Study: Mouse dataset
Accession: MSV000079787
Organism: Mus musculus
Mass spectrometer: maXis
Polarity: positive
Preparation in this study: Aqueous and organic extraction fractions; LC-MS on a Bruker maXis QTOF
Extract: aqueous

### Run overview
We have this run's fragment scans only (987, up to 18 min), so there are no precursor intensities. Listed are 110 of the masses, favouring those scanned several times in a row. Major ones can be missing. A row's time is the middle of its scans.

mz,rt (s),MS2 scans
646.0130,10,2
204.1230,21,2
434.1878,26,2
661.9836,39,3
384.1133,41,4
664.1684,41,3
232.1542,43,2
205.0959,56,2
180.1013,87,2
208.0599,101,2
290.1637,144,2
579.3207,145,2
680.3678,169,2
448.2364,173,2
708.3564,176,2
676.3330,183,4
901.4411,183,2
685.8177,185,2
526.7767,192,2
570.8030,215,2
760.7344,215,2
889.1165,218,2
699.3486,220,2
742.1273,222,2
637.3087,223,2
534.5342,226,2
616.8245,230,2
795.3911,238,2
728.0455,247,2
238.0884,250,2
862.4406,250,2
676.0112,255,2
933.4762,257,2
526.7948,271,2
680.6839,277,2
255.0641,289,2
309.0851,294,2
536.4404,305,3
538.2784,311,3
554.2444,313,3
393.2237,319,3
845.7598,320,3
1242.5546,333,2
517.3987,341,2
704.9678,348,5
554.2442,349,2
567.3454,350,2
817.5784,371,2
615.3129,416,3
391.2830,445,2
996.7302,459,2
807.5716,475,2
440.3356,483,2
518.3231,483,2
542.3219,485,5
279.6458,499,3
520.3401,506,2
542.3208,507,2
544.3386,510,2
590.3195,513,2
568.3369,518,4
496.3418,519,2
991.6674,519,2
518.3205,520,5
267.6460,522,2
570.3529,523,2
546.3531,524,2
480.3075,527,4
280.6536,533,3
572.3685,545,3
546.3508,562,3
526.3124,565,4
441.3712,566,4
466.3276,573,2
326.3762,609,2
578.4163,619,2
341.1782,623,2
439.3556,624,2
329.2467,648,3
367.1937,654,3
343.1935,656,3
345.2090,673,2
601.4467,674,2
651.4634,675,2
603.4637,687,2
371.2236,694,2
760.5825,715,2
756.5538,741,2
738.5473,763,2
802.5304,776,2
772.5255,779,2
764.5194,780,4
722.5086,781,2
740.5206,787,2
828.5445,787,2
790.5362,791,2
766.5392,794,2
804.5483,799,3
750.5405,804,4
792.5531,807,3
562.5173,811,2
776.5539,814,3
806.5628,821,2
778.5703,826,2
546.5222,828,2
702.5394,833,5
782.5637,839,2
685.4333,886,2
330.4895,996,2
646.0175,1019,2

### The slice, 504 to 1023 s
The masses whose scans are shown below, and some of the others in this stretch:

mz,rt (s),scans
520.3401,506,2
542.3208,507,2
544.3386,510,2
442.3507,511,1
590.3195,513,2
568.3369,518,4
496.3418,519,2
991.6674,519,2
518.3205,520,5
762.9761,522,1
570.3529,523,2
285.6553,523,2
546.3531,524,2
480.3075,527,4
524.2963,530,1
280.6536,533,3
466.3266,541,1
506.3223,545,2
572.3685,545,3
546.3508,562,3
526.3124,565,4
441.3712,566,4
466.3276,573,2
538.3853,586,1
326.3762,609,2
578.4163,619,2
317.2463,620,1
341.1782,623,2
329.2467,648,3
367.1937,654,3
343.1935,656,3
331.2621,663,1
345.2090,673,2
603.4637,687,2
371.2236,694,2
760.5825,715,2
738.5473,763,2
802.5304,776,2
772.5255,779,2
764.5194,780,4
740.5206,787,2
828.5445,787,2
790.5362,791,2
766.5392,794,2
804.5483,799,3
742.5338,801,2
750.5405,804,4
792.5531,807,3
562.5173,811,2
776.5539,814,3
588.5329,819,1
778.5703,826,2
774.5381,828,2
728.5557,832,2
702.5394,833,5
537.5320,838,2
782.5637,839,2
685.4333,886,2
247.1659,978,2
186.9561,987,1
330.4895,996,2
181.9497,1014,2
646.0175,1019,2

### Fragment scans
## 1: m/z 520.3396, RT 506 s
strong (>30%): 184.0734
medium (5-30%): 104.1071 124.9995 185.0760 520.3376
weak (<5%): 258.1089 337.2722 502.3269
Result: Lipid: LPC 18:2 (C26H50NO7P, [M+H]+).
Assigned peaks: 104.1071: C5H14NO+ | 124.9995: C2H6O4P+ | 184.0734: C5H15NO4P+ | 502.3269: C26H49NO6P+ (H2O lost) | 520.3376: C26H51NO7P+ (precursor)

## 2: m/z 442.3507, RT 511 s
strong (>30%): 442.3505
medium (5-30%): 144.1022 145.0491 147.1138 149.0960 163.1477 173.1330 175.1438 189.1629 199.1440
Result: Small ions: 163.1477 C12H19+, 149.0960 C10H13O+, 144.1022 C7H14NO2+.

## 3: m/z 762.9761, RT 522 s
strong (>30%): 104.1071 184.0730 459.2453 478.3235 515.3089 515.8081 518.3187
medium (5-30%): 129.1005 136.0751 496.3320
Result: Small ions: 104.1071 C5H14NO+. Commonly read as 104.1071 (choline), though other structures fit.

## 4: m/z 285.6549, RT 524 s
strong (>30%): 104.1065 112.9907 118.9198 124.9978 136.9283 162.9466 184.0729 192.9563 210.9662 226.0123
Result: No confident match or formula.

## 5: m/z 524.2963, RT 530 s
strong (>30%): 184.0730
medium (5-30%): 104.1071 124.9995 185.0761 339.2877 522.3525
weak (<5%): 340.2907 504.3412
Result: A weak lead: PC 16:1;O, C24H46NO9P, [M+H]+.
Assigned peaks: 104.1071: C5H14NO+ | 124.9995: C2H6O4P+ | 184.0730: C5H15NO4P+ | 339.2877: C21H39O3+

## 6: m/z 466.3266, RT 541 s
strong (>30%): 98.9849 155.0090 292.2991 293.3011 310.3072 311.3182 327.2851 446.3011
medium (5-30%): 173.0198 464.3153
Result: Likely the lipid LPE O-18:1 (C23H48NO6P, [M+H]+).

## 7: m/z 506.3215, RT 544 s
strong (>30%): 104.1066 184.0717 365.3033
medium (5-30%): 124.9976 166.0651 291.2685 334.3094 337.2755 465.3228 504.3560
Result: Ion formula probably C25H49NO7P+. Likely class: Glycerophospholipids.
Assigned peaks: 104.1066: C5H14NO+ | 166.0651: C12H8N+ | 184.0717: C5H15NO4P+ | 291.2685: C20H35O+ | 334.3094: C22H40NO+ | 337.2755: C24H35N+• | 365.3033: C23H41O3+

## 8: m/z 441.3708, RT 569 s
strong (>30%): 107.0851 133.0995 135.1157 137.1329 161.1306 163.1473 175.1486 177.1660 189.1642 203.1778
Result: Composition C30H49O2+; not identified further.

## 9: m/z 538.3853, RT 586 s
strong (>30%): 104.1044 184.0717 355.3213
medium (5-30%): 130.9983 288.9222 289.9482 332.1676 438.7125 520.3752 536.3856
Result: A weak lead: LPC 19:0, C27H56NO7P, [M+H]+.

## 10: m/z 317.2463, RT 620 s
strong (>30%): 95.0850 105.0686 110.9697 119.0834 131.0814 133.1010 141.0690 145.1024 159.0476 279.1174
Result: Composition C21H33O2+; not identified further. Some main peaks are unassigned, so the spectrum may be mixed.

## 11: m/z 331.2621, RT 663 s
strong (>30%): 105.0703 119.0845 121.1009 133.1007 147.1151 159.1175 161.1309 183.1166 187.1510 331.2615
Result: Composition C22H35O2+; not identified further. Some main peaks are unassigned, so the spectrum may be mixed.

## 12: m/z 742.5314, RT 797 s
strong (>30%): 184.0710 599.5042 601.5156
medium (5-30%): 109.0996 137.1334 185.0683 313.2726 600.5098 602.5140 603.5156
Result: Ion formula probably C41H77NO8P+.
Assigned peaks: 185.0683: C8H11NO4+• | 313.2726: C19H37O3+ | 599.5042: C39H67O4+ | 601.5156: C39H69O4+ | 602.5140: C38H68NO4+

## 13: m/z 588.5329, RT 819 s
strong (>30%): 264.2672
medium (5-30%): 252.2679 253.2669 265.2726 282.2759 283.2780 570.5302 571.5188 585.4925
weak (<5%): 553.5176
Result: Likely the lipid Cer 38:4;O2 (C38H69NO3, [M+H]+).
Assigned peaks: 252.2679: C17H34N+ | 264.2672: C18H34N+

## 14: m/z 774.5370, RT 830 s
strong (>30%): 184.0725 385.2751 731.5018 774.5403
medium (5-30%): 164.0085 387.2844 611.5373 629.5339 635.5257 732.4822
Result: Ion formula probably C45H77NO7P+. This scan alone may not settle the call.
Assigned peaks: 184.0725: C5H15NO4P+ | 611.5373: C41H71O3+ | 731.5018: C43H72O7P+ (C2H5N lost) | 774.5403: C45H77NO7P+ (precursor)

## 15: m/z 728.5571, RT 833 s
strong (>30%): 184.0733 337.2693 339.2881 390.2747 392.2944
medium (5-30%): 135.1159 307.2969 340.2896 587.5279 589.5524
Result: Ion formula probably C41H79NO7P+.
Assigned peaks: 135.1159: C10H15+ | 184.0733: C5H15NO4P+ | 307.2969: C21H39O+ | 339.2881: C21H39O3+ | 390.2747: C20H41NO4P+ | 392.2944: C27H38NO+ | 589.5524: C39H73O3+

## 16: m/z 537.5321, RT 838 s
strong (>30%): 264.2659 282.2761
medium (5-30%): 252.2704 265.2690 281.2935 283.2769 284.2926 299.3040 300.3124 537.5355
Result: Composition C34H69N2O2+; not identified further. This scan alone may not settle the call. Some main peaks are unassigned, so the spectrum may be mixed.

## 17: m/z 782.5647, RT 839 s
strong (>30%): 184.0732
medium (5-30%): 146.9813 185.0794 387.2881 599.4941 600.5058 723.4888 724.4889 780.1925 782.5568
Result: Likely the lipid PC 36:4 (C44H80NO8P, [M+H]+).
Assigned peaks: 184.0732: C5H15NO4P+ | 387.2881: C25H39O3+ | 600.5058: C35H71NO4P+ | 723.4888: C41H72O8P+ (C3H9N lost) | 724.4889: C40H71NO8P+ (C4H10 lost)

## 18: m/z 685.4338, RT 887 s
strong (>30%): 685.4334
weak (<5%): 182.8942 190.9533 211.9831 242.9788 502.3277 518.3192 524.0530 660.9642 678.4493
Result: Composition C42H63NaO4P+; not identified further. Another ion of the same compound would help confirm this.

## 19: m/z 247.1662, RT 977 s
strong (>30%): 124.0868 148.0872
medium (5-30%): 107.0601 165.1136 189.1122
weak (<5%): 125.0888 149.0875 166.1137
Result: Ion formula probably C12H19N6+.
Assigned peaks: 107.0601: C6H7N2+ | 124.0868: C6H10N3+ | 148.0872: C8H10N3+ (C4H9N3 lost) | 165.1136: C8H13N4+ (C4H6N2 lost) | 189.1122: C10H13N4+ (C2H6N2 lost)

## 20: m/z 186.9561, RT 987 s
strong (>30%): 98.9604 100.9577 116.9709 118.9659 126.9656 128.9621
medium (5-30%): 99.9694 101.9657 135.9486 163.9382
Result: Likely inorganic or metal-containing ion.

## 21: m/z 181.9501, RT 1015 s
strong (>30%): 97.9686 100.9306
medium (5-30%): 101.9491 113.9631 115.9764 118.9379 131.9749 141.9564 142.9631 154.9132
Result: Likely inorganic or metal-containing ion.

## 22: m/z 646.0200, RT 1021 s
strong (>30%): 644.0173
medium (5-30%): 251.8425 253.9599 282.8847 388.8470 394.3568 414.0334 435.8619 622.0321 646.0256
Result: Likely inorganic or metal-containing ion.

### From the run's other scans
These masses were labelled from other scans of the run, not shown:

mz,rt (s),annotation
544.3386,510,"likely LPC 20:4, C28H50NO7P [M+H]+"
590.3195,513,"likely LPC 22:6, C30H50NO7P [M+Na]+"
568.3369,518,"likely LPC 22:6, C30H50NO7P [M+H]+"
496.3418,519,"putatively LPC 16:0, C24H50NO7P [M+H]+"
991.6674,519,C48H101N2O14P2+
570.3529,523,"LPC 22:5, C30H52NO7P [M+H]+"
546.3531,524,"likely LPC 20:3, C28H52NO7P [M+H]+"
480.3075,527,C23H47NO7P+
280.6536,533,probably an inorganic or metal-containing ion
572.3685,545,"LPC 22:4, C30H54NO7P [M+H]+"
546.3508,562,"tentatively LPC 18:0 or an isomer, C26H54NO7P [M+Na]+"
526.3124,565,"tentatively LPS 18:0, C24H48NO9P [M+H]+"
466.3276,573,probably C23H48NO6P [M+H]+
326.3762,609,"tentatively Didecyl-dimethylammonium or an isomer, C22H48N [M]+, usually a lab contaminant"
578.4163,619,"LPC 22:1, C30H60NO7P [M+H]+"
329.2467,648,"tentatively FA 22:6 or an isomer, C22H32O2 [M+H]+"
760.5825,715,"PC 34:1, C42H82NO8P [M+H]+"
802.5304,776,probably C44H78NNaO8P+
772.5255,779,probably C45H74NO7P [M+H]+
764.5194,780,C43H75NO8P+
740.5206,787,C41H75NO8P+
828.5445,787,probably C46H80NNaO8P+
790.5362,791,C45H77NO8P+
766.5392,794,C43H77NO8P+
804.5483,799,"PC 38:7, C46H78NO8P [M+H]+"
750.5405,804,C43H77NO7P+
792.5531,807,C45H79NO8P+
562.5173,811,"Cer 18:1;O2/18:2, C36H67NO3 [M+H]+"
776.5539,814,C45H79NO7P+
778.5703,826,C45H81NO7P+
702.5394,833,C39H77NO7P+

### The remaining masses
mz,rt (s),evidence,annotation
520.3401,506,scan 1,"LPC 18:2, C26H50NO7P [M+H]+"
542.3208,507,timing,probably [M+Na]+ of the molecule that gives 520.3401 (LPC 18:2)
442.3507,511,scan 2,not assigned
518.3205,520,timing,probably [M+Na]+ of the molecule that gives 496.3418 (putatively LPC 16:0)
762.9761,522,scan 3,not assigned
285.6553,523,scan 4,not assigned
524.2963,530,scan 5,"tentatively PC 16:1;O, C24H46NO9P [M+H]+"
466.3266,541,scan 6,"likely LPE O-18:1, C23H48NO6P [M+H]+"
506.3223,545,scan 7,tentatively C25H49NO7P+
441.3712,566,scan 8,probably C30H49O2+
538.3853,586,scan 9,"tentatively LPC 19:0, C27H56NO7P [M+H]+, often an added standard"
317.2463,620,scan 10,probably C21H33O2+ (the spectrum may be mixed)
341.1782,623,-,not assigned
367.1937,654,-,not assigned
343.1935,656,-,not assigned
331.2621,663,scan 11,probably C22H35O2+ (the spectrum may be mixed)
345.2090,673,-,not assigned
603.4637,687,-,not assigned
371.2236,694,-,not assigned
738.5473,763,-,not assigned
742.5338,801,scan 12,tentatively C41H77NO8P+
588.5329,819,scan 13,"likely Cer 38:4;O2, C38H69NO3 [M+H]+"
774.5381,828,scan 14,tentatively C45H77NO7P+
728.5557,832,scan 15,tentatively C41H79NO7P+
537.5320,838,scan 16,probably C34H69N2O2+ (the spectrum may be mixed)
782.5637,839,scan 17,"likely PC 36:4, C44H80NO8P [M+H]+"
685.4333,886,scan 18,probably C42H63NaO4P+
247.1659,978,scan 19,tentatively C12H19N6+
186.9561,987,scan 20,probably an inorganic or metal-containing ion
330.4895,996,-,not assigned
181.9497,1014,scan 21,probably an inorganic or metal-containing ion
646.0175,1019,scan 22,probably an inorganic or metal-containing ion

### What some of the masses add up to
- At 506 s, 2 masses probably come from one molecule, LPC 18:2 (C26H50NO7P): 520.3401 [M+H]+ and 542.3208 [M+Na]+.
- At 519 s, 2 masses probably come from one molecule, putatively LPC 16:0 (C24H50NO7P): 496.3418 [M+H]+ and 518.3205 [M+Na]+.